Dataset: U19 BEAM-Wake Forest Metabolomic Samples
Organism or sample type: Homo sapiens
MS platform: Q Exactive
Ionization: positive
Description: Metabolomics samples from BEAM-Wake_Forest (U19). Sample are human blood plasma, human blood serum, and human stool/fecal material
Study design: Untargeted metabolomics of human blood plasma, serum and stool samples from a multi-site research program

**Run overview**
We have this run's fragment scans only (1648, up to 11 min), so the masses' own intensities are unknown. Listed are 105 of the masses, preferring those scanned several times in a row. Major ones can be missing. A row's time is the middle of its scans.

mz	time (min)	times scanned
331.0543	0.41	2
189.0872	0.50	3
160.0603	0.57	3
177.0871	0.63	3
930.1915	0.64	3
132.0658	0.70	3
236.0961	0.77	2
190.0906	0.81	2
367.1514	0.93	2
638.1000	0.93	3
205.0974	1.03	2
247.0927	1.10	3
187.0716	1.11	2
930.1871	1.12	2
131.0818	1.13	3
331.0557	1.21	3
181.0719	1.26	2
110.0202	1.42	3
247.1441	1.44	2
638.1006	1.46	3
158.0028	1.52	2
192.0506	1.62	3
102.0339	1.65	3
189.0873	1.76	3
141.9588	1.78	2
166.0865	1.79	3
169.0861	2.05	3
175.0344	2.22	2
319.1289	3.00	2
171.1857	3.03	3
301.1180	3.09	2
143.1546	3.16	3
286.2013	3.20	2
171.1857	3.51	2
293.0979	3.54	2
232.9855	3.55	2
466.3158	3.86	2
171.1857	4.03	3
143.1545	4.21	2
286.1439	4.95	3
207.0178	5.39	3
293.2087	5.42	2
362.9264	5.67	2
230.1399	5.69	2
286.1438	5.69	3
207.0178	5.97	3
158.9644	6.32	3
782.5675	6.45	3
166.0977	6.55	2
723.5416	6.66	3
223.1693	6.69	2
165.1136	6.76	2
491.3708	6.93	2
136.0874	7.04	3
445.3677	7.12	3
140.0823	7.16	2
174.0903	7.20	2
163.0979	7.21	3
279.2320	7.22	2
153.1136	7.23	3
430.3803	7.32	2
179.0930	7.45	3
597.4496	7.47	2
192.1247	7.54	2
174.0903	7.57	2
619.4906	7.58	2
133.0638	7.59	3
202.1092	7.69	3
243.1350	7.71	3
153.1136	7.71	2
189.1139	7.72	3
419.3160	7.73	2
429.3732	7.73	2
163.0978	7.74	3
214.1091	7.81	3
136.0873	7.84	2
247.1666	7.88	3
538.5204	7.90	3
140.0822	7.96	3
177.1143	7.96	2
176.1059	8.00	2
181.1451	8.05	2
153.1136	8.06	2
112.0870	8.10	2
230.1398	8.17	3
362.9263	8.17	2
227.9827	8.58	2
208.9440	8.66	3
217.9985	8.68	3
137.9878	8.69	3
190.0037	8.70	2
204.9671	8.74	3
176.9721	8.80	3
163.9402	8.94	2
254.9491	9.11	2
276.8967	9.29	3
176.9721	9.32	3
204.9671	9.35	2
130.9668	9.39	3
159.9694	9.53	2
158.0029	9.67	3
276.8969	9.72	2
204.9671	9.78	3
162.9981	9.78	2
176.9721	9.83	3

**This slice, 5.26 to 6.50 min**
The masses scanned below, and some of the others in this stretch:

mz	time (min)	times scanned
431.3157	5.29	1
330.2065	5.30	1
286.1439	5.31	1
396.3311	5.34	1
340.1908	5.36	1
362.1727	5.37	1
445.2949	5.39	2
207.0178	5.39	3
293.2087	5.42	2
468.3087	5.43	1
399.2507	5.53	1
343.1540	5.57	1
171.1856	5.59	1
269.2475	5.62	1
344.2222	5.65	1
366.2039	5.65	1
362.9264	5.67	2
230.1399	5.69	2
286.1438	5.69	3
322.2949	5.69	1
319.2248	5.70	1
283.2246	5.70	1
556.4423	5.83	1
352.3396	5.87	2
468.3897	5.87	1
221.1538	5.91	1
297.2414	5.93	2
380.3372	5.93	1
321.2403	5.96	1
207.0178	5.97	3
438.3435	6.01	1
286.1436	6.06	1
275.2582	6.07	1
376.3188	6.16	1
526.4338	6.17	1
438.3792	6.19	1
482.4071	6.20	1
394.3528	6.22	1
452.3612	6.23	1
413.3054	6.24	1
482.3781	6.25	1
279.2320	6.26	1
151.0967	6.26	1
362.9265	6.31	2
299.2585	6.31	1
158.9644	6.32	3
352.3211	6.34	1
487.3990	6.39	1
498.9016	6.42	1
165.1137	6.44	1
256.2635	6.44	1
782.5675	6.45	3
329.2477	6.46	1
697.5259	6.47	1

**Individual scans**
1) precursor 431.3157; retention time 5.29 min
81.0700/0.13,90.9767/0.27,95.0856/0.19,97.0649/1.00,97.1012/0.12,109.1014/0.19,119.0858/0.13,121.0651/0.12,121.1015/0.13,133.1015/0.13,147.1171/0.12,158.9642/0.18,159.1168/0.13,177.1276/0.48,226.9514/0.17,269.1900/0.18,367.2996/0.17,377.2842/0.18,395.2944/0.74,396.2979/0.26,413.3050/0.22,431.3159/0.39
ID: [M+H]+ of C27H42O4; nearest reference CC(CCCC(C)C1CCC2C3C(O)CC4=CC(=O)CCC4(C)C3CCC12C)C(=O)O, or a close isomer. Belongs to Steroids and steroid derivatives.
Fragment ions: 431.3159 = precursor | 413.3050 = C27H41O3+ (loss of H2O) | 395.2944 = C27H39O2+ (loss of 2 H2O) | 377.2842 = C27H37O+ (loss of 3 H2O) | 367.2996 = C26H39O+ (loss of CH2O2 + H2O) | 269.1900 = C19H25O+ (loss of C8H18O3) | 177.1276 = C12H17O+ | 159.1168 = C12H15+ | 147.1171 = C11H15+ | 133.1015 = C10H13+ | 121.1015 = C9H13+ | 119.0858 = C9H11+ | 109.1014 = C8H13+ | 97.0649 = C6H9O+ | 95.0856 = C7H11+ | 81.0700 = C6H9+

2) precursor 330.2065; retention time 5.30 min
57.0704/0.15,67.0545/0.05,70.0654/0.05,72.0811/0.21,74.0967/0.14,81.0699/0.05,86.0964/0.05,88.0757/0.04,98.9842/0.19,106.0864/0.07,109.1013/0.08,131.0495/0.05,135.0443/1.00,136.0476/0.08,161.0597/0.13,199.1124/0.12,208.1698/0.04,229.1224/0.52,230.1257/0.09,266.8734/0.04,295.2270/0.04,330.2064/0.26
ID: Likely formula C20H27NO3 ([M+H]+, ion C20H28NO3+). Likely class: Benzodioxoles.
Fragment ions: 330.2064 = precursor | 229.1224 = C15H17O2+ (loss of C5H11NO) | 199.1124 = C14H15O+ (loss of C6H13NO2) | 161.0597 = C10H9O2+ (loss of C10H19NO) | 135.0443 = C8H7O2+ (loss of C12H21NO) | 131.0495 = C9H7O+ (loss of C11H21NO2) | 109.1013 = C8H13+ | 106.0864 = C4H12NO2+ | 86.0964 = C5H12N+ | 81.0699 = C6H9+ | 74.0967 = C4H12N+ | 72.0811 = C4H10N+ | 70.0654 = C4H8N+ | 67.0545 = C5H7+ | 57.0704 = C4H9+
Ranked candidates for C20H27NO3 [M+H]+: Retrofractamide C, CC(C)CNC(=O)C=CCCCCC=Cc1ccc2c(c1)OCO2 24% | none of these 76%

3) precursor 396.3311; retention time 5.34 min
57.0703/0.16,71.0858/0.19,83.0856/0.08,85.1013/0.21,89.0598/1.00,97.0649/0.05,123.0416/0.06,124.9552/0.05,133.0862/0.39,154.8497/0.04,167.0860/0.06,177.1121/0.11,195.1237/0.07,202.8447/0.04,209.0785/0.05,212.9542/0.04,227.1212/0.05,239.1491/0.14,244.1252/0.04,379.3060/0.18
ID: Tentatively 2-[2-[2-[2-(2-decoxyethoxy)ethoxy]ethoxy]ethoxy]ethanol, CCCCCCCCCCOCCOCCOCCOCCOCCO or a related isomer (C20H42O6, [M+NH4]+). Likely class: Organooxygen compounds.
Fragment ions: 379.3060 = C20H43O6+ (loss of NH3) | 239.1491 = C10H23O6+ (loss of C10H23N) | 195.1237 = C8H19O5+ | 177.1121 = C8H17O4+ | 133.0862 = C6H13O3+ | 97.0649 = C6H9O+ | 89.0598 = C4H9O2+ | 85.1013 = C6H13+ | 83.0856 = C6H11+ | 71.0858 = C5H11+ | 57.0703 = C4H9+

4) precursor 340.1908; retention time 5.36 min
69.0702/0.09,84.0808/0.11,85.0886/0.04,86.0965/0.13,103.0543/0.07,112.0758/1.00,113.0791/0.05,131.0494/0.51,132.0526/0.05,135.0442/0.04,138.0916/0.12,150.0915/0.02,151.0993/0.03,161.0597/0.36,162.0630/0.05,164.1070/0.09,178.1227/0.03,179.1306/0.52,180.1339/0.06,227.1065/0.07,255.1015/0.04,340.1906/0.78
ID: The ion is C21H26NO3+. Likely class: Benzodioxoles.
Fragment ions: 340.1906 = precursor | 227.1065 = C15H15O2+ (loss of C6H11NO) | 179.1306 = C11H17NO+• | 164.1070 = C10H14NO+ (loss of C11H12O2) | 161.0597 = C10H9O2+ (loss of C11H17NO) | 138.0916 = C8H12NO+ | 131.0494 = C9H7O+ | 112.0758 = C6H10NO+ | 103.0543 = C8H7+ | 86.0965 = C5H12N+ | 84.0808 = C5H10N+ | 69.0702 = C5H9+

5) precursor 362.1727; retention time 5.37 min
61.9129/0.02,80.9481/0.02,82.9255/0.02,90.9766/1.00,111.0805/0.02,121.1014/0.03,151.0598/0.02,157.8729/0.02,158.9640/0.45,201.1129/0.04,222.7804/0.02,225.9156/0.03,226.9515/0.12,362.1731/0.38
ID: The ion is C21H25NNaO3+. Another ion of the same compound would help confirm this. Some main peaks are unassigned, so the spectrum may be mixed.

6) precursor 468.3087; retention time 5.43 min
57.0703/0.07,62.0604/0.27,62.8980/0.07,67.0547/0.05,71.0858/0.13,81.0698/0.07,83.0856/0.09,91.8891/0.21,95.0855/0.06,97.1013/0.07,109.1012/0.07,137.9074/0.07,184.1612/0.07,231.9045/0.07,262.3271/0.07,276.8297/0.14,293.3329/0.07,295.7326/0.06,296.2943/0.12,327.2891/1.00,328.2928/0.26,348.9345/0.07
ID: lysophosphatidylethanolamine; LPE 17:0; C22H46NO7P; [M+H]+.
Fragment ions: 327.2891 = C20H39O3+ (loss of C2H8NO4P) | 296.2943 = C19H38NO+ (loss of C3H9O6P) | 109.1012 = C8H13+ | 97.1013 = C7H13+ | 95.0855 = C7H11+ | 83.0856 = C6H11+ | 81.0698 = C6H9+ | 71.0858 = C5H11+ | 67.0547 = C5H7+ | 62.0604 = C2H8NO+ | 57.0703 = C4H9+

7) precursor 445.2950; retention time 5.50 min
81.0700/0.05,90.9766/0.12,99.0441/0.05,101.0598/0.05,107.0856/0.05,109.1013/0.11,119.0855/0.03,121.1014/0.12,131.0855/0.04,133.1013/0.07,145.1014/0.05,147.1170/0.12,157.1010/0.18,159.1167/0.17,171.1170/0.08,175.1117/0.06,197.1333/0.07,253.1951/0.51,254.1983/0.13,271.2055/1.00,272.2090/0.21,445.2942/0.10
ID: Likely formula C27H40O5 ([M+H]+, ion C27H41O5+). Likely class: Steroids and steroid derivatives.
Fragment ions: 445.2942 = precursor | 271.2055 = C19H27O+ (loss of C8H14O4) | 253.1951 = C19H25+ (loss of C8H16O5) | 197.1333 = C15H17+ | 175.1117 = C12H15O+ | 171.1170 = C13H15+ | 159.1167 = C12H15+ | 157.1010 = C12H13+ | 147.1170 = C11H15+ | 145.1014 = C11H13+ | 133.1013 = C10H13+ | 121.1014 = C9H13+ | 109.1013 = C8H13+ | 107.0856 = C8H11+ | 101.0598 = C5H9O2+ | 99.0441 = C5H7O2+ | 81.0700 = C6H9+

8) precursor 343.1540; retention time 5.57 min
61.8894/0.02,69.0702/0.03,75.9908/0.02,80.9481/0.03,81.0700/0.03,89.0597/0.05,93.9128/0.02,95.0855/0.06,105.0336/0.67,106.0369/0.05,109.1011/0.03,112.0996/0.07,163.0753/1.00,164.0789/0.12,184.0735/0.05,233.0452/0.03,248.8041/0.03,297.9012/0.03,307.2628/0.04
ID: The ion is C20H23O5+. Likely class: Benzene and substituted derivatives.
Fragment ions: 163.0753 = C10H11O2+ (loss of C10H12O3) | 105.0336 = C7H5O+ | 95.0855 = C7H11+

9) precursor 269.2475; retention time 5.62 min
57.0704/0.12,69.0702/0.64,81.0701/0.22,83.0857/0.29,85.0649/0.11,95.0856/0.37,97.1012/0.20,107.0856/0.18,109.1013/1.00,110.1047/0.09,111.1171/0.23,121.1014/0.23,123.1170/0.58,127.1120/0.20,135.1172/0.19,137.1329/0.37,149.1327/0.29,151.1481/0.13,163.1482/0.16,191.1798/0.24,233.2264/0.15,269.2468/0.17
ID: Likely formula C17H32O2 ([M+H]+, ion C17H33O2+).
Fragment ions: 269.2468 = precursor | 233.2264 = C17H29+ (loss of 2 H2O) | 191.1798 = C14H23+ | 151.1481 = C11H19+ (loss of C6H14O2) | 137.1329 = C10H17+ (loss of C7H16O2) | 135.1172 = C10H15+ | 127.1120 = C8H15O+ (loss of C9H18O) | 123.1170 = C9H15+ (loss of C8H18O2) | 121.1014 = C9H13+ | 111.1171 = C8H15+ (loss of C9H18O2) | 109.1013 = C8H13+ (loss of C9H20O2) | 107.0856 = C8H11+ | 97.1012 = C7H13+ (loss of C10H20O2) | 95.0856 = C7H11+ (loss of C10H22O2) | 85.0649 = C5H9O+ (loss of C12H24O) | 83.0857 = C6H11+ (loss of C11H22O2) | 81.0701 = C6H9+ (loss of C11H24O2) | 69.0702 = C5H9+ | 57.0704 = C4H9+
Ranked candidates for C17H32O2 [M+H]+: CC(O)CC1C(C)(O)CCC2C(C)(C)CCCC21C 16% | none of these 84%

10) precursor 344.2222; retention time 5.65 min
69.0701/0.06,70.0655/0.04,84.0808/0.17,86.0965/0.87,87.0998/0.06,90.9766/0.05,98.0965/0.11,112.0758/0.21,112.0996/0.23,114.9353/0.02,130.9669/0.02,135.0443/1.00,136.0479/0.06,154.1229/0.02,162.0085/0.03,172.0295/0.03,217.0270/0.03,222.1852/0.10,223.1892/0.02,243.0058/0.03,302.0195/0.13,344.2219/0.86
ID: [M+H]+ of C21H29NO3. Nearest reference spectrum Piperolein B, O=C(CCCCCCC=Cc1ccc2c(c1)OCO2)N1CCCCC1; the fit is partial, so an isomer is as likely. Compound class: Organoheterocyclic compounds / Benzodioxoles.
Fragment ions: 344.2219 = precursor | 222.1852 = C14H24NO+ (loss of C7H6O2) | 154.1229 = C9H16NO+ (loss of C12H14O2) | 135.0443 = C8H7O2+ | 112.0758 = C6H10NO+ | 98.0965 = C6H12N+ | 86.0965 = C5H12N+ | 84.0808 = C5H10N+ | 69.0701 = C5H9+

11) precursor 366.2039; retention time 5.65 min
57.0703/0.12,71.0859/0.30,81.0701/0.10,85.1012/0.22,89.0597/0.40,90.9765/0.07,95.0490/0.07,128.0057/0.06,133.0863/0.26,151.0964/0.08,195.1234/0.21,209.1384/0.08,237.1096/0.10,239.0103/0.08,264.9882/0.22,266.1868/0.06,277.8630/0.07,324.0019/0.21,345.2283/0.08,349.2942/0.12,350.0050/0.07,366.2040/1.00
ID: Elutes with scan 10, and the two masses fit one molecule, C21H29NO3, as [M+H]+ there and [M+Na]+ here. Likely Piperolein B, O=C(CCCCCCC=Cc1ccc2c(c1)OCO2)N1CCCCC1 or a close isomer (C21H29NO3, [M+Na]+). Likely class: Benzodioxoles. Another ion of the same compound would help confirm this.
Fragment ions: 366.2040 = precursor | 95.0490 = C6H7O+ | 85.1012 = C6H13+ | 81.0701 = C6H9+ | 71.0859 = C5H11+ | 57.0703 = C4H9+

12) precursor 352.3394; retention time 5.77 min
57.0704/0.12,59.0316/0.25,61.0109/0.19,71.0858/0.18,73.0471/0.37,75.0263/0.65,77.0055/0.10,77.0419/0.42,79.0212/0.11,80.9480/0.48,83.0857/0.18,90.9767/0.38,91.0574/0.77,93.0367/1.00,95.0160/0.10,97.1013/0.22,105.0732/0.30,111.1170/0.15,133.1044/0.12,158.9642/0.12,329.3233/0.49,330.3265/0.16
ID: Low-mass fragments fit 111.1170 C8H15+, 97.1013 C7H13+, 83.0857 C6H11+, 71.0858 C5H11+, 57.0704 C4H9+.

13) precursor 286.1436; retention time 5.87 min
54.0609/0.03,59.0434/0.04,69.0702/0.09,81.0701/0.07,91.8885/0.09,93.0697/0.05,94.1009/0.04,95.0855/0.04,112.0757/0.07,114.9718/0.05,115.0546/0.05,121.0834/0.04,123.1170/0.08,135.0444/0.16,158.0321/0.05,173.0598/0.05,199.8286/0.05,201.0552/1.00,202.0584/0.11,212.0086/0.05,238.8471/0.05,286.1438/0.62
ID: The ion is C17H20NO3+. Likely class: Benzodioxoles.
Fragment ions: 286.1438 = precursor | 201.0552 = C12H9O3+ (loss of C5H11N) | 173.0598 = C11H9O2+ (loss of C6H11NO) | 135.0444 = C8H7O2+ (loss of C9H13NO) | 123.1170 = C9H15+ (loss of C8H5NO3) | 115.0546 = C9H7+ (loss of C8H13NO3) | 112.0757 = C6H10NO+ (loss of C11H10O2) | 95.0855 = C7H11+ (loss of C10H9NO3) | 93.0697 = C7H9+ (loss of C10H11NO3) | 81.0701 = C6H9+ | 69.0702 = C5H9+

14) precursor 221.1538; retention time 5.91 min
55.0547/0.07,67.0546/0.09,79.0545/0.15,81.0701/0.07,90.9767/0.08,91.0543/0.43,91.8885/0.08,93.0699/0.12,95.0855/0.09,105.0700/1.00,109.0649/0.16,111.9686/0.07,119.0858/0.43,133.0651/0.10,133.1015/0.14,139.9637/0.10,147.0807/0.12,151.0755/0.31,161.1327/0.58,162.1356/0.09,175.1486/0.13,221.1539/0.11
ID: The ion is C14H21O2+.
Fragment ions: 221.1539 = precursor | 175.1486 = C13H19+ (loss of CH2O2) | 161.1327 = C12H17+ (loss of C2H4O2) | 151.0755 = C9H11O2+ (loss of C5H10) | 147.0807 = C10H11O+ (loss of C4H10O) | 133.1015 = C10H13+ (loss of C4H8O2) | 133.0651 = C9H9O+ (loss of C5H12O) | 119.0858 = C9H11+ (loss of C5H10O2) | 109.0649 = C7H9O+ (loss of C7H12O) | 105.0700 = C8H9+ (loss of C6H12O2) | 95.0855 = C7H11+ (loss of C7H10O2) | 93.0699 = C7H9+ (loss of C7H12O2) | 91.0543 = C7H7+ (loss of C7H14O2) | 81.0701 = C6H9+ (loss of C8H12O2) | 79.0545 = C6H7+ (loss of C8H14O2) | 67.0546 = C5H7+ (loss of C9H14O2) | 55.0547 = C4H7+ (loss of C10H14O2)

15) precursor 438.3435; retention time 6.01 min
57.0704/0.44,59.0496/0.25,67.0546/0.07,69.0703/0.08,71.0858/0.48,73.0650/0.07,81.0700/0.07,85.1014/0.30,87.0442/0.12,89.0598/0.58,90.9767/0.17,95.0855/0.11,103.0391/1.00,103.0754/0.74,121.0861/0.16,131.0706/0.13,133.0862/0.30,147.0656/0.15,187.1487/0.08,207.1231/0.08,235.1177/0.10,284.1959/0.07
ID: Likely formula C22H44O7 ([M+NH4]+, ion C22H48NO7+). Likely class: Carboxylic acids and derivatives.
Fragment ions: 235.1177 = C10H19O6+ | 207.1231 = C9H19O5+ | 187.1487 = C14H19+ | 147.0656 = C6H11O4+ | 133.0862 = C6H13O3+ | 131.0706 = C6H11O3+ | 121.0861 = C5H13O3+ | 103.0754 = C5H11O2+ | 103.0391 = C4H7O3+ | 95.0855 = C7H11+ | 89.0598 = C4H9O2+ | 87.0442 = C4H7O2+ | 85.1014 = C6H13+ | 81.0700 = C6H9+ | 73.0650 = C4H9O+ | 71.0858 = C5H11+ | 69.0703 = C5H9+ | 67.0546 = C5H7+ | 59.0496 = C3H7O+ | 57.0704 = C4H9+

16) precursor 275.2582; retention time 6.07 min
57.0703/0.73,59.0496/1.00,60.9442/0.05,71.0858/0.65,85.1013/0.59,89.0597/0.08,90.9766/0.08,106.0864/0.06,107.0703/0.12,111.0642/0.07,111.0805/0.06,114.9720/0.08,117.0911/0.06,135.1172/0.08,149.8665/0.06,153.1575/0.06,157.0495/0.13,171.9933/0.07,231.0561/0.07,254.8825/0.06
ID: Likely formula C16H34O3 ([M+H]+, ion C16H35O3+).
Fragment ions: 135.1172 = C10H15+ | 117.0911 = C6H13O2+ (loss of C10H22O) | 111.0805 = C7H11O+ | 107.0703 = C4H11O3+ (loss of C12H24) | 85.1013 = C6H13+ (loss of C10H22O3) | 71.0858 = C5H11+ | 59.0496 = C3H7O+ | 57.0703 = C4H9+
Ranked candidates for C16H34O3 [M+H]+: 1-(1-decoxypropan-2-yloxy)propan-2-ol, CCCCCCCCCCOCC(C)OCC(C)O 11% | CC(C)CCCC(C)CCOCC(C)OCC(C)O (in silico) 8% | none of these 81%

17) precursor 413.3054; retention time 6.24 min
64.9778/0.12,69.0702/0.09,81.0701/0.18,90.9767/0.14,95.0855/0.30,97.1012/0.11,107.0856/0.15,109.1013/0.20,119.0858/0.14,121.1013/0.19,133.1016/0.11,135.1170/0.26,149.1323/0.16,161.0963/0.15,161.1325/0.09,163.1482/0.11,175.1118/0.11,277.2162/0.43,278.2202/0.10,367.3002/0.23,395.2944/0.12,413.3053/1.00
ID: The ion is C27H41O3+. Likely class: Steroids and steroid derivatives.
Fragment ions: 413.3053 = precursor | 395.2944 = C27H39O2+ (loss of H2O) | 367.3002 = C26H39O+ (loss of CH2O2) | 277.2162 = C18H29O2+ (loss of C9H12O) | 175.1118 = C12H15O+ | 163.1482 = C12H19+ | 161.1325 = C12H17+ | 161.0963 = C11H13O+ | 149.1323 = C11H17+ | 135.1170 = C10H15+ | 133.1016 = C10H13+ | 121.1013 = C9H13+ | 119.0858 = C9H11+ | 109.1013 = C8H13+ | 107.0856 = C8H11+ | 97.1012 = C7H13+ | 95.0855 = C7H11+ | 81.0701 = C6H9+ | 69.0702 = C5H9+

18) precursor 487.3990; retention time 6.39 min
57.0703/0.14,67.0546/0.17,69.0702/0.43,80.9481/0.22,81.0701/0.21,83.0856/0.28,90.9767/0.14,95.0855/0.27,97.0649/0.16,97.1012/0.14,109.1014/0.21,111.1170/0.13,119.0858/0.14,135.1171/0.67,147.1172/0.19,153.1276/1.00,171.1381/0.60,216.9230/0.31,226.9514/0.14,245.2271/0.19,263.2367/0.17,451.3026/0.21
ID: Likely formula C28H54O6 ([M+H]+, ion C28H55O6+). Likely class: Fatty Acyls.
Fragment ions: 263.2367 = C18H31O+ | 245.2271 = C18H29+ | 171.1381 = C10H19O2+ | 153.1276 = C10H17O+ | 147.1172 = C11H15+ | 135.1171 = C10H15+ | 119.0858 = C9H11+ | 111.1170 = C8H15+ | 109.1014 = C8H13+ | 97.1012 = C7H13+ | 97.0649 = C6H9O+ | 95.0855 = C7H11+ | 83.0856 = C6H11+ | 81.0701 = C6H9+ | 69.0702 = C5H9+ | 67.0546 = C5H7+ | 57.0703 = C4H9+

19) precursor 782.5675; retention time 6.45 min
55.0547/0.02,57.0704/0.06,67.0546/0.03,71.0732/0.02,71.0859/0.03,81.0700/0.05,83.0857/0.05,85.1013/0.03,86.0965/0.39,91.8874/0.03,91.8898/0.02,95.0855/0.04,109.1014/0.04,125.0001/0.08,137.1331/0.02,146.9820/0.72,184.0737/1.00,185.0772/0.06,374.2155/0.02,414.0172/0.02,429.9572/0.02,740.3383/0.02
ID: The ion is C42H82NNaO8P+. Likely class: Glycerophospholipids.
Fragment ions: 146.9820 = C2H5NaO4P+ | 109.1014 = C8H13+ | 95.0855 = C7H11+ | 86.0965 = C5H12N+ | 83.0857 = C6H11+ | 81.0700 = C6H9+ | 57.0704 = C4H9+

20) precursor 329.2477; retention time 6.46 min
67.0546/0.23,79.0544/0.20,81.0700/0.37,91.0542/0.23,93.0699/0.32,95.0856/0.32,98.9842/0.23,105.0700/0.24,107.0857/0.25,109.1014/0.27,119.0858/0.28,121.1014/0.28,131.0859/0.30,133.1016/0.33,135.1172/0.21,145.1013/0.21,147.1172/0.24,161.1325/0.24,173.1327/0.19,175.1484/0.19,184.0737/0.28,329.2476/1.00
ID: C22H32O2, seen as [M+H]+: FA 22:6. Double-bond position and branching are not determined. Class: fatty acid.
Fragment ions: 329.2476 = precursor | 175.1484 = C13H19+ (loss of C9H14O2) | 173.1327 = C13H17+ (loss of C9H16O2) | 161.1325 = C12H17+ (loss of C10H16O2) | 147.1172 = C11H15+ (loss of C11H18O2) | 145.1013 = C11H13+ (loss of C11H20O2) | 135.1172 = C10H15+ (loss of C12H18O2) | 133.1016 = C10H13+ (loss of C12H20O2) | 131.0859 = C10H11+ (loss of C12H22O2) | 121.1014 = C9H13+ | 119.0858 = C9H11+ | 109.1014 = C8H13+ | 107.0857 = C8H11+ | 105.0700 = C8H9+ | 95.0856 = C7H11+ | 93.0699 = C7H9+ | 91.0542 = C7H7+ | 81.0700 = C6H9+ | 79.0544 = C6H7+ | 67.0546 = C5H7+

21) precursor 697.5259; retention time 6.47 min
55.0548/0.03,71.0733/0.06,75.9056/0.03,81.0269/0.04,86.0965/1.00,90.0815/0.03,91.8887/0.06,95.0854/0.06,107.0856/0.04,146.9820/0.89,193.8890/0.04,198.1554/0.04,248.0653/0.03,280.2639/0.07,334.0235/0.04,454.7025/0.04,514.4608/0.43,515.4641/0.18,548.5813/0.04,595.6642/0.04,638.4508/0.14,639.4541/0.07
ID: Lipid SM 32:1;O2 (C37H75N2O6P, [M+Na]+); chains and positions are not fixed.
Fragment ions: 638.4508 = C34H66NNaO6P+ (loss of C3H9N) | 514.4608 = C32H61NNaO2+ (loss of C5H14NO4P) | 280.2639 = C18H34NO+ | 146.9820 = C2H5NaO4P+ | 95.0854 = C7H11+ | 86.0965 = C5H12N+

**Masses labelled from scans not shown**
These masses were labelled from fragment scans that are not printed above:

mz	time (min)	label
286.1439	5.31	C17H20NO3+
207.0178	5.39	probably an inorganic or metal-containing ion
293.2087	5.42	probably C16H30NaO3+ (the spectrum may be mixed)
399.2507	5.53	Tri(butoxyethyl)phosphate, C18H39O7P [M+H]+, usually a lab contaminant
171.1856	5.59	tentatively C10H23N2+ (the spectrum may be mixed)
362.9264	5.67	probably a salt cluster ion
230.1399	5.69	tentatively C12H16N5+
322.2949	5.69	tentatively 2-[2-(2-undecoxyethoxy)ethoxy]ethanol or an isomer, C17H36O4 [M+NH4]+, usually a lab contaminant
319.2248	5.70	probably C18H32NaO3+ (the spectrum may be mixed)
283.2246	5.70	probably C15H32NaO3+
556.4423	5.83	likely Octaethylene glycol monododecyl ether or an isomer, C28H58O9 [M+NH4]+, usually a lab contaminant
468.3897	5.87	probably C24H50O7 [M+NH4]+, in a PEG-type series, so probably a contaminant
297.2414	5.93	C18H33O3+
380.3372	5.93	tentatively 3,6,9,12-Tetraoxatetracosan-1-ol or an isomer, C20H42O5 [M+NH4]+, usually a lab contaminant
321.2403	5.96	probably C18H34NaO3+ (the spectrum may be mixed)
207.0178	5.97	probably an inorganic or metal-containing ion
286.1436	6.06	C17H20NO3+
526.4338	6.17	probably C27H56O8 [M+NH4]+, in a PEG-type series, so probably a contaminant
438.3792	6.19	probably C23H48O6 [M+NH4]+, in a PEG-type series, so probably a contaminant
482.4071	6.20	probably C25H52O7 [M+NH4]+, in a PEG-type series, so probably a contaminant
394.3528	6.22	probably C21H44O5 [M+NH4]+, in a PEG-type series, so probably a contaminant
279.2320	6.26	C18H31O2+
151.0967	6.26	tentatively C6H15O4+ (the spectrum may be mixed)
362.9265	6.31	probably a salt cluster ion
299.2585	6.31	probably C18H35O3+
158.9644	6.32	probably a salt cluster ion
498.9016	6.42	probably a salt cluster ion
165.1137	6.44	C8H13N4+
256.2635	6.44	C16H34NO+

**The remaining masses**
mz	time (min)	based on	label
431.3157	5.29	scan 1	tentatively CC(CCCC(C)C1CCC2C3C(O)CC4=CC(=O)CCC4(C)C3CCC12C)C(=O)O or an isomer, C27H42O4 [M+H]+
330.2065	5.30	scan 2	probably C20H27NO3 [M+H]+
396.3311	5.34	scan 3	tentatively 2-[2-[2-[2-(2-decoxyethoxy)ethoxy]ethoxy]ethoxy]ethanol or an isomer, C20H42O6 [M+NH4]+, usually a lab contaminant
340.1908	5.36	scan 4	C21H26NO3+
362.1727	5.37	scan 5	probably C21H25NNaO3+ (the spectrum may be mixed)
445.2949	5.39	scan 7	probably C27H40O5 [M+H]+
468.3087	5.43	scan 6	LPE 17:0, C22H46NO7P [M+H]+
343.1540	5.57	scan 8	C20H23O5+
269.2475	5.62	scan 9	probably C17H32O2 [M+H]+
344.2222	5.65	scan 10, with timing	probably [M+H]+ of the molecule that gives 366.2039 (likely Piperolein B or an isomer)
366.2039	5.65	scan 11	likely Piperolein B or an isomer, C21H29NO3 [M+Na]+
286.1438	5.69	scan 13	C17H20NO3+
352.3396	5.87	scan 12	unknown
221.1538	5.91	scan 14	C14H21O2+
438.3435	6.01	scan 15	probably C22H44O7 [M+NH4]+
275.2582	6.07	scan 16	probably C16H34O3 [M+H]+
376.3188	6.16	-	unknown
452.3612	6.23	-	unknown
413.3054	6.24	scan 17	C27H41O3+
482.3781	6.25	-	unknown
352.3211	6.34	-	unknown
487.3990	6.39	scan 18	probably C28H54O6 [M+H]+
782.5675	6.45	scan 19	C42H82NNaO8P+
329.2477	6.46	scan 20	putatively FA 22:6, C22H32O2 [M+H]+
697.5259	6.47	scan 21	SM 32:1;O2, C37H75N2O6P [M+Na]+

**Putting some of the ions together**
- At 5.65 min, 2 masses probably come from one molecule, likely Piperolein B or an isomer (C21H29NO3): 366.2039 [M+Na]+ and 344.2222 [M+H]+.